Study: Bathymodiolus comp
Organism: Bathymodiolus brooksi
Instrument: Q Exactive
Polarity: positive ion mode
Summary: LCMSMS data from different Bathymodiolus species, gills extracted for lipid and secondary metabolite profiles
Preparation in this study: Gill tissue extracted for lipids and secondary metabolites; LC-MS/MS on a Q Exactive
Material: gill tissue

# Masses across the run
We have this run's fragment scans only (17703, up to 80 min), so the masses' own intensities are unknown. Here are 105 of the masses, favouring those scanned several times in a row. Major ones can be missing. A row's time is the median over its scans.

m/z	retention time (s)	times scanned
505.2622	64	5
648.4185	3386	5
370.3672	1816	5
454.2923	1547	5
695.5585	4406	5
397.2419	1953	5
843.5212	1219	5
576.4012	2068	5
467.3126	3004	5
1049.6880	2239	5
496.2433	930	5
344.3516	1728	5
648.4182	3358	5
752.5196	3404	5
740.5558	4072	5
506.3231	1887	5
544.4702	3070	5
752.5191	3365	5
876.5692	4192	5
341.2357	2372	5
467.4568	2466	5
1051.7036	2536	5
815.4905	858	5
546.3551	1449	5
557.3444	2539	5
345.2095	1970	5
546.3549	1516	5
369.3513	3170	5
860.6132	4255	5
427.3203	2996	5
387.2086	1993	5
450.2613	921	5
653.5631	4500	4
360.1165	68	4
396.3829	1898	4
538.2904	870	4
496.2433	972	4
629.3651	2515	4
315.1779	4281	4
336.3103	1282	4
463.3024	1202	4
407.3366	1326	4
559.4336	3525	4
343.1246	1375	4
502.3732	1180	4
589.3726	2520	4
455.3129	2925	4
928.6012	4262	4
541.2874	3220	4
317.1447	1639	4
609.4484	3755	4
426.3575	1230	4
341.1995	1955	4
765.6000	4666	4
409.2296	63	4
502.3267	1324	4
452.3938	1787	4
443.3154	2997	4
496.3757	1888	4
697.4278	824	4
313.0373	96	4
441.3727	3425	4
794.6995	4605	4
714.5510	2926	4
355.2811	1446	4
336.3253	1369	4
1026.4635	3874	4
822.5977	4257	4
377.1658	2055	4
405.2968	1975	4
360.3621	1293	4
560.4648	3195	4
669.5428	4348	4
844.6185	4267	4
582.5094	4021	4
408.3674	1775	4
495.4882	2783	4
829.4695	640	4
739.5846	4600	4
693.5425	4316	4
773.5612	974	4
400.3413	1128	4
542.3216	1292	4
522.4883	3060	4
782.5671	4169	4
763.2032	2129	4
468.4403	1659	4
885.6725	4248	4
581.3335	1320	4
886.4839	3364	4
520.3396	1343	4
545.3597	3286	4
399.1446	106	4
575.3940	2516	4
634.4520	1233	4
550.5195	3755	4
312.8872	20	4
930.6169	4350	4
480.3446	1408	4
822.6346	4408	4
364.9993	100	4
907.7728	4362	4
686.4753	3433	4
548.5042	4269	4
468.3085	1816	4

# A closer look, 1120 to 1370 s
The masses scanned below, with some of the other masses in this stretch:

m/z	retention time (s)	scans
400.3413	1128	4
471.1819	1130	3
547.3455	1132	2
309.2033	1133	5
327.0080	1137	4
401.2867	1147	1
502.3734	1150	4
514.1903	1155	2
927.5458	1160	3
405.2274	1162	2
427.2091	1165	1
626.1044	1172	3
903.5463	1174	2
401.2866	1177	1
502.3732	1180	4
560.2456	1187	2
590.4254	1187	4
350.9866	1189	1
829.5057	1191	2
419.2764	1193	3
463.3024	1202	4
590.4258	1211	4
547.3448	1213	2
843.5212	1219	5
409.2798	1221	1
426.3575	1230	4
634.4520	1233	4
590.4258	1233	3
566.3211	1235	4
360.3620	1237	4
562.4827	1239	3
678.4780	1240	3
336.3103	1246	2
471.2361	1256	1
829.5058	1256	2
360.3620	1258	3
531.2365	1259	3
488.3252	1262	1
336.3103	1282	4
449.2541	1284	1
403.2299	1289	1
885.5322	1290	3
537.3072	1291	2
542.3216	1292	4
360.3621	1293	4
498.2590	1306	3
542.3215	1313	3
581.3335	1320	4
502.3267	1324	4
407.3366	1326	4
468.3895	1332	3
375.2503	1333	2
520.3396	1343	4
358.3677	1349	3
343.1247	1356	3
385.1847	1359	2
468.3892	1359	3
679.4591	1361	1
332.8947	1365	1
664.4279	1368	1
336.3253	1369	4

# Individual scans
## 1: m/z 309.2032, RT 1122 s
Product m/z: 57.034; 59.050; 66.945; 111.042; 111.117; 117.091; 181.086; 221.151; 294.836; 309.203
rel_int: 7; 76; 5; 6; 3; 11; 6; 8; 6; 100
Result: Tentatively 2,2,4-Trimethyl-1,3-pentadienol diisobutyrate, CC(C)C(=O)OCC(C)(C)C(OC(=O)C(C)C)C(C)C (C16H30O4, [M+Na]+).
Peaks:
57.034: C3H5O+
59.050: C3H7O+
111.042: C4H8NaO2+
111.117: C8H15+
117.091: C6H13O2+
221.151: C12H22NaO2+ (C4H8O2 lost)
309.203: C16H30NaO4+ (precursor)
Candidates for C16H30O4 [M+Na]+, with the chance of each:
2,2,4-Trimethyl-1,3-pentadienol diisobutyrate, CC(C)C(=O)OCC(C)(C)C(OC(=O)C(C)C)C(C)C: 52%
something else: 48%

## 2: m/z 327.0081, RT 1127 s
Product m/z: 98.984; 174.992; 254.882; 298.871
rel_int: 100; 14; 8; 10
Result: Best ion formula, uncertain: C9H19Cl3O4P+.
Candidates for C9H18Cl3O4P [M+H]+, with the chance of each:
Tris(1-chloro-2-propyl)phosphate, CC(CCl)OP(=O)(OC(C)CCl)OC(C)CCl: 22%
something else: 78%

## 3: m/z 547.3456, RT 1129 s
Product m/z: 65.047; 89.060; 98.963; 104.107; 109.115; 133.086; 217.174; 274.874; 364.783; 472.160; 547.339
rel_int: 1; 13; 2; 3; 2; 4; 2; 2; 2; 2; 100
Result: Fragments with one fitting formula: 133.086 C6H13O3+, 104.107 C5H14NO+, 89.060 C4H9O2+. Often a marker: 133.086 (polyethylene glycol unit), 104.107 (choline), 89.060 (polyethylene glycol unit); isomers are possible.

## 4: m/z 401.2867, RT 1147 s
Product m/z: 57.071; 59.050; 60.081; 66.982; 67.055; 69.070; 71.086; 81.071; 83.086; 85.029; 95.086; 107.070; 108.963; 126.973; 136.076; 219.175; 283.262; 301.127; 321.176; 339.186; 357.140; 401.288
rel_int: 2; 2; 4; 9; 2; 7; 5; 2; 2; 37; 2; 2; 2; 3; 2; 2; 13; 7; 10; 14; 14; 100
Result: Fragments with one fitting formula: 136.076 C8H10NO+, 107.070 C4H11O3+, 85.029 C4H5O2+, 83.086 C6H11+, 81.071 C6H9+, 71.086 C5H11+, 69.070 C5H9+, 67.055 C5H7+, 60.081 C3H10N+, 57.071 C4H9+. Often a marker: 85.029 (the acylcarnitine marker); isomers are possible.

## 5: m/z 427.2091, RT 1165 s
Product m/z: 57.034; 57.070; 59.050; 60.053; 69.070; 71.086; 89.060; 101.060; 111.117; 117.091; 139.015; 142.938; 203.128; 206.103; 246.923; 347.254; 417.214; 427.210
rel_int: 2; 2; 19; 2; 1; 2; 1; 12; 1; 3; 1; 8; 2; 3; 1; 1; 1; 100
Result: Best ion formula, uncertain: C23H32NaO6+.
Peaks:
57.034: C3H5O+
57.070: C4H9+
59.050: C3H7O+
69.070: C5H9+
71.086: C5H11+
101.060: C5H9O2+
111.117: C8H15+
117.091: C6H13O2+
203.128: C10H19O4+
427.210: C23H32NaO6+ (precursor)

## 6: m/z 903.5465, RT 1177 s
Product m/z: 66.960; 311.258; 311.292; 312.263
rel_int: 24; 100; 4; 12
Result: The ion is C42H85N2O14P2+.

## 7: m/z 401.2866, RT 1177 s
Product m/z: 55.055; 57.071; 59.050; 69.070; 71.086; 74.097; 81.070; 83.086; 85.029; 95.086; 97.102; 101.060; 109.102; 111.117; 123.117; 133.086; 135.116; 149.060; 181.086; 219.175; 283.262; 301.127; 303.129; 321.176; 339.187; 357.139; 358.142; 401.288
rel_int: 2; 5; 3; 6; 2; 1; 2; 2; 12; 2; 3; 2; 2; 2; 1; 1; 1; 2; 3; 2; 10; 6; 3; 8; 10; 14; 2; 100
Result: Best ion formula, uncertain: C18H37N6O4+. The call may need more than this one scan.
Peaks:
55.055: C4H7+
57.071: C4H9+
59.050: C3H7O+
69.070: C5H9+
71.086: C5H11+
74.097: C4H12N+
81.070: C6H9+
83.086: C6H11+
85.029: C4H5O2+
95.086: C7H11+
97.102: C7H13+
101.060: C5H9O2+
109.102: C8H13+
111.117: C8H15+
123.117: C9H15+
135.116: C10H15+
149.060: C9H9O2+
181.086: C10H13O3+
401.288: C18H37N6O4+ (precursor)

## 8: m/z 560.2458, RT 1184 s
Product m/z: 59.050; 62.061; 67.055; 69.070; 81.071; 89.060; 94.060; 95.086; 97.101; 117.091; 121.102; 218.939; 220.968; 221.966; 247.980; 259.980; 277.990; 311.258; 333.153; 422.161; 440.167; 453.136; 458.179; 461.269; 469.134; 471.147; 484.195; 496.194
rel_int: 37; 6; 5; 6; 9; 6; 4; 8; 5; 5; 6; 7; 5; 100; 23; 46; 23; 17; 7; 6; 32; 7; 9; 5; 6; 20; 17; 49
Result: Fragments with one fitting formula: 121.102 C9H13+, 117.091 C6H13O2+, 95.086 C7H11+, 89.060 C4H9O2+, 81.071 C6H9+, 69.070 C5H9+, 62.061 C2H8NO+.

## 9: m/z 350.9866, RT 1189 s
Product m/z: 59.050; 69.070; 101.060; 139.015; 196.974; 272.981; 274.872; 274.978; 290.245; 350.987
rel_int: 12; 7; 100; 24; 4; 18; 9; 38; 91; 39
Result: Fragments with one fitting formula: 101.060 C5H9O2+, 69.070 C5H9+, 59.050 C3H7O+.

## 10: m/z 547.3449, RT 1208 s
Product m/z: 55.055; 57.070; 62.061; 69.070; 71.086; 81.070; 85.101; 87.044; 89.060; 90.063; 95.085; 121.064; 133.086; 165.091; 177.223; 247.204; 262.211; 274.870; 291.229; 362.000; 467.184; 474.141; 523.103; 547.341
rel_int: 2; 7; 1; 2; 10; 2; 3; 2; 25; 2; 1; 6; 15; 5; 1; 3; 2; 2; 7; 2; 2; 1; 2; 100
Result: Fragments with one fitting formula: 133.086 C6H13O3+, 95.085 C7H11+, 89.060 C4H9O2+, 87.044 C4H7O2+, 85.101 C6H13+, 81.070 C6H9+, 71.086 C5H11+, 69.070 C5H9+, 62.061 C2H8NO+, 57.070 C4H9+, 55.055 C4H7+. Often a marker: 133.086 (polyethylene glycol unit), 89.060 (polyethylene glycol unit); isomers are possible.

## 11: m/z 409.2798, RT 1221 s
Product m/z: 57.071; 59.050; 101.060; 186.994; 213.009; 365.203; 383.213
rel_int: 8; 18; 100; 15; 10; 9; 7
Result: The ion is C20H41O8+. A better scan would help confirm this.
Peaks:
57.071: C4H9+
59.050: C3H7O+
101.060: C5H9O2+
Candidates for C20H40O8 [M+H]+, with the chance of each:
CC(=O)OCC(C)OCC(C)OCC(C)OCC(C)OCC(C)OCC(C)O (in silico): 9%
CC(=O)OC(C)COC(C)COC(C)COC(C)COC(C)COC(C)CO (in silico): 6%
something else: 85%

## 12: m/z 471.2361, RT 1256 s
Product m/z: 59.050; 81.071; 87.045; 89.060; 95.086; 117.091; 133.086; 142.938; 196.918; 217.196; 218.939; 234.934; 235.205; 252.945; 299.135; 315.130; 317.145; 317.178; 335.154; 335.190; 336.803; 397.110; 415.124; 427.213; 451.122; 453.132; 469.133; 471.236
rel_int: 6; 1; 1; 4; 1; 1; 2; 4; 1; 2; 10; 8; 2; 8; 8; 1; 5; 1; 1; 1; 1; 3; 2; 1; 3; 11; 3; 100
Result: Fragments with one fitting formula: 133.086 C6H13O3+, 117.091 C6H13O2+, 95.086 C7H11+, 89.060 C4H9O2+, 87.045 C4H7O2+, 81.071 C6H9+. Often a marker: 133.086 (polyethylene glycol unit), 89.060 (polyethylene glycol unit); isomers are possible.

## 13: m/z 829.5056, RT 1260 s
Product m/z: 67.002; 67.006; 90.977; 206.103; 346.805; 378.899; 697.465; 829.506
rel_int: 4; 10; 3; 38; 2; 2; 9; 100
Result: Tentatively Telithromycin, CCC1OC(=O)C(C)C(=O)C(C)C(OC2OC(C)CC(N(C)C)C2O)C(C)(OC)CC(C)C(=O)C(C)C2N(CCCCn3cnc(-c4cccnc4)c3)C(=O)OC12C (C43H65N5O10, [M+NH4]+).
Peaks:
67.006: C3HNO+•
829.506: C43H69N6O10+ (precursor)

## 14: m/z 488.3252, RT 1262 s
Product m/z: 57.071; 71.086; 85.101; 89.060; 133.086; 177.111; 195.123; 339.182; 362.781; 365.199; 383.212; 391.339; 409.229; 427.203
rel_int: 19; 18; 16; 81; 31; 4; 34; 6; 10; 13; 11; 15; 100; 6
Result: Fragments with one fitting formula: 133.086 C6H13O3+, 89.060 C4H9O2+, 85.101 C6H13+, 71.086 C5H11+. Often a marker: 133.086 (polyethylene glycol unit), 89.060 (polyethylene glycol unit); isomers are possible.

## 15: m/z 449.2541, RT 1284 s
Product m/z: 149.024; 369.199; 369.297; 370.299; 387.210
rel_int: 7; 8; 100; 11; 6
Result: Formula candidates: C20H42NaO7S+ 0.08.

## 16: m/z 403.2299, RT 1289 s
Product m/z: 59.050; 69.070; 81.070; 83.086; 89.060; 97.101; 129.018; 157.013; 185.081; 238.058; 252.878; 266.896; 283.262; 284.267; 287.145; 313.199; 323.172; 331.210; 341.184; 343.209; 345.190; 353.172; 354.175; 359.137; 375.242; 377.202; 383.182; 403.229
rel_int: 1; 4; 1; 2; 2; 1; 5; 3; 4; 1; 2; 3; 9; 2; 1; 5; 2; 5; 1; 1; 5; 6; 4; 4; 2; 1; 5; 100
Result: Losses from the precursor: C2H4O2 to 343.209. Fragments with one fitting formula: 97.101 C7H13+, 89.060 C4H9O2+, 83.086 C6H11+, 81.070 C6H9+, 69.070 C5H9+, 59.050 C3H7O+. Often a marker: 89.060 (polyethylene glycol unit); isomers are possible.

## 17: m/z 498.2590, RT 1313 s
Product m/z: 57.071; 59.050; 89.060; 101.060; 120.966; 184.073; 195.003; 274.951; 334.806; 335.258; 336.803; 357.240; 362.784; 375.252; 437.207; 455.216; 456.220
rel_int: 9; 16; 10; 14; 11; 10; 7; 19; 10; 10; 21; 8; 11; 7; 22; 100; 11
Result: The ion is C23H42NNaO7P+.

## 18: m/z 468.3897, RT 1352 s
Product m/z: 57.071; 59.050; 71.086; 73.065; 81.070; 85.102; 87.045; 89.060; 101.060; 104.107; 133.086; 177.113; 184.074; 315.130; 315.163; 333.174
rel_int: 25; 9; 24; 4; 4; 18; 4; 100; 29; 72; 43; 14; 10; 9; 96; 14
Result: Best ion formula, uncertain: C24H54NO7+. Class: Organooxygen compounds.
Peaks:
57.071: C4H9+
59.050: C3H7O+
71.086: C5H11+
73.065: C4H9O+
81.070: C6H9+
85.102: C6H13+
87.045: C4H7O2+
101.060: C5H9O2+

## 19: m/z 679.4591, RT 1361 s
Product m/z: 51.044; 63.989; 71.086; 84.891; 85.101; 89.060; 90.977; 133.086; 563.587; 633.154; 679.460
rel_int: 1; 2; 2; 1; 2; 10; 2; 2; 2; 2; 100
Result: [M+Na]+ of C33H68O12, probably PPG (11), CC(O)COC(C)COC(C)COC(C)COC(C)COC(C)COC(C)COC(C)COC(C)COC(C)COC(C)CO. This ion alone may not settle the call.
Peaks:
71.086: C5H11+
85.101: C6H13+
89.060: C4H9O2+ (*COC(C)CO)
133.086: C6H13O3+
679.460: C33H68NaO12+ (precursor)

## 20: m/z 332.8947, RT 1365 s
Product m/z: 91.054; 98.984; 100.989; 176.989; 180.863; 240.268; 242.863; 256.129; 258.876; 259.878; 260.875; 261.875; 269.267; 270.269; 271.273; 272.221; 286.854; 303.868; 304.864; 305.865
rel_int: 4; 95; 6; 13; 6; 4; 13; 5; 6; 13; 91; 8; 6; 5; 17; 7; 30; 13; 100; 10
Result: Likely inorganic or metal-containing ion.

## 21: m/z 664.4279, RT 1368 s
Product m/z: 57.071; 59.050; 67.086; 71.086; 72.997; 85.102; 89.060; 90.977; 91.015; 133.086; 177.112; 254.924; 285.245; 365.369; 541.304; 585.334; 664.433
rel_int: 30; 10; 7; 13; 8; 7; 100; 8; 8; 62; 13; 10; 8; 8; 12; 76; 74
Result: Best ion formula, uncertain: C30H66NO12S+.
Peaks:
57.071: C4H9+
59.050: C3H7O+
71.086: C5H11+
85.102: C6H13+
89.060: C4H9O2+
133.086: C6H13O3+
177.112: C8H17O4+
664.433: C30H66NO12S+ (precursor)
Candidates for C30H62O12S [M+NH4]+, with the chance of each:
CCCCCCCCCCCCCCOCCOCCOCCOCCOCCOCCOCCOCCOS(=O)(=O)O: 45%
something else: 55%

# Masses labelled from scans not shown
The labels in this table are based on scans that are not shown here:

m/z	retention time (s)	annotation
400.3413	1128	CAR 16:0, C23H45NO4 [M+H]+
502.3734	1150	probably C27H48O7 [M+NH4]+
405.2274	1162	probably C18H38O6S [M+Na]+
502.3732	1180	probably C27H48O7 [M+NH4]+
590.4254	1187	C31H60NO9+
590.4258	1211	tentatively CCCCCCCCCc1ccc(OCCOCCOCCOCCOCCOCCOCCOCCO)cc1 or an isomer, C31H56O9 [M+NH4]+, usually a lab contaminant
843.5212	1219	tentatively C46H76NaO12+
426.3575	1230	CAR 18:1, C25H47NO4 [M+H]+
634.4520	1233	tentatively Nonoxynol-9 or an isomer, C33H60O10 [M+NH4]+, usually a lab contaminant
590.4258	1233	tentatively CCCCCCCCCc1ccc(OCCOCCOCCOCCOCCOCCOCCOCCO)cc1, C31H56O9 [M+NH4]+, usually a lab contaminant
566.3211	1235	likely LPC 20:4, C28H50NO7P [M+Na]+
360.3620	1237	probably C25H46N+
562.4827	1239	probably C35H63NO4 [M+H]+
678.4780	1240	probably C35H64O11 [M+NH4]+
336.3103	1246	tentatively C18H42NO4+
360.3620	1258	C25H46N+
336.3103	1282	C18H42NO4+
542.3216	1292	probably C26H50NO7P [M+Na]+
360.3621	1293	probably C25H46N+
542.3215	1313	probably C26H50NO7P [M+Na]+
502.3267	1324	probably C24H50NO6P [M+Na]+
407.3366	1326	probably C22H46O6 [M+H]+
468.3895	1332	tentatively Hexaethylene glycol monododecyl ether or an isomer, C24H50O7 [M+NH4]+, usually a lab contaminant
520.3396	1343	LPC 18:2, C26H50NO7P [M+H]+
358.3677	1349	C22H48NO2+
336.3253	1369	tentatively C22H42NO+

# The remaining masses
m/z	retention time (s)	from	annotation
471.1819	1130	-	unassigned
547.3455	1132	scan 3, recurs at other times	unassigned (perhaps background, or a peak's tail)
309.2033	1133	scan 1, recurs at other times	tentatively 2,2,4-Trimethyl-1,3-pentadienol diisobutyrate, C16H30O4 [M+Na]+, usually a lab contaminant (perhaps background, or a peak's tail)
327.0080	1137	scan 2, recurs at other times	tentatively C9H19Cl3O4P+ (perhaps background, or a peak's tail)
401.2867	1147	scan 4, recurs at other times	unassigned (perhaps background, or a peak's tail)
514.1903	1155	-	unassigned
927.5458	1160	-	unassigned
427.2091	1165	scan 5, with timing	tentatively C23H32NaO6+, though it may just be [M+2Na-H]+ of the molecule that gives 405.2274 (C18H38O6S)
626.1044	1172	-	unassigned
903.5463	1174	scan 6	probably C42H85N2O14P2+
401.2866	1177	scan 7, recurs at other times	tentatively C18H37N6O4+ (perhaps background, or a peak's tail)
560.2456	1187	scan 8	unassigned
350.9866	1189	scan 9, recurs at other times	unassigned (perhaps background, or a peak's tail)
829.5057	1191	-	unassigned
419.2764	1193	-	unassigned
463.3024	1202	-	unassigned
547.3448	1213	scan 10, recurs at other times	unassigned (perhaps background, or a peak's tail)
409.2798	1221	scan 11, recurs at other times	probably C20H41O8+ (perhaps background, or a peak's tail)
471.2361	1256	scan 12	unassigned
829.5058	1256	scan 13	tentatively Telithromycin, C43H65N5O10 [M+NH4]+
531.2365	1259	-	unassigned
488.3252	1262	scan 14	unassigned
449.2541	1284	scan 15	unassigned
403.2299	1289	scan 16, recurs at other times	unassigned (perhaps background, or a peak's tail)
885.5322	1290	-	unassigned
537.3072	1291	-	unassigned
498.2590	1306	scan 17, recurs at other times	probably C23H42NNaO7P+ (perhaps background, or a peak's tail)
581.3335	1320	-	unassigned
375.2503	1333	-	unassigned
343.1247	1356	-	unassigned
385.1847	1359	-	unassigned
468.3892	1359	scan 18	tentatively C24H54NO7+, in a PEG-type series, so probably a contaminant
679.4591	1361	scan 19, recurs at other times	likely PPG (11), C33H68O12 [M+Na]+, usually a lab contaminant (perhaps background, or a peak's tail)
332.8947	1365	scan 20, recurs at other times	probably an inorganic or metal-containing ion (perhaps background, or a peak's tail)
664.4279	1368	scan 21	tentatively C30H66NO12S+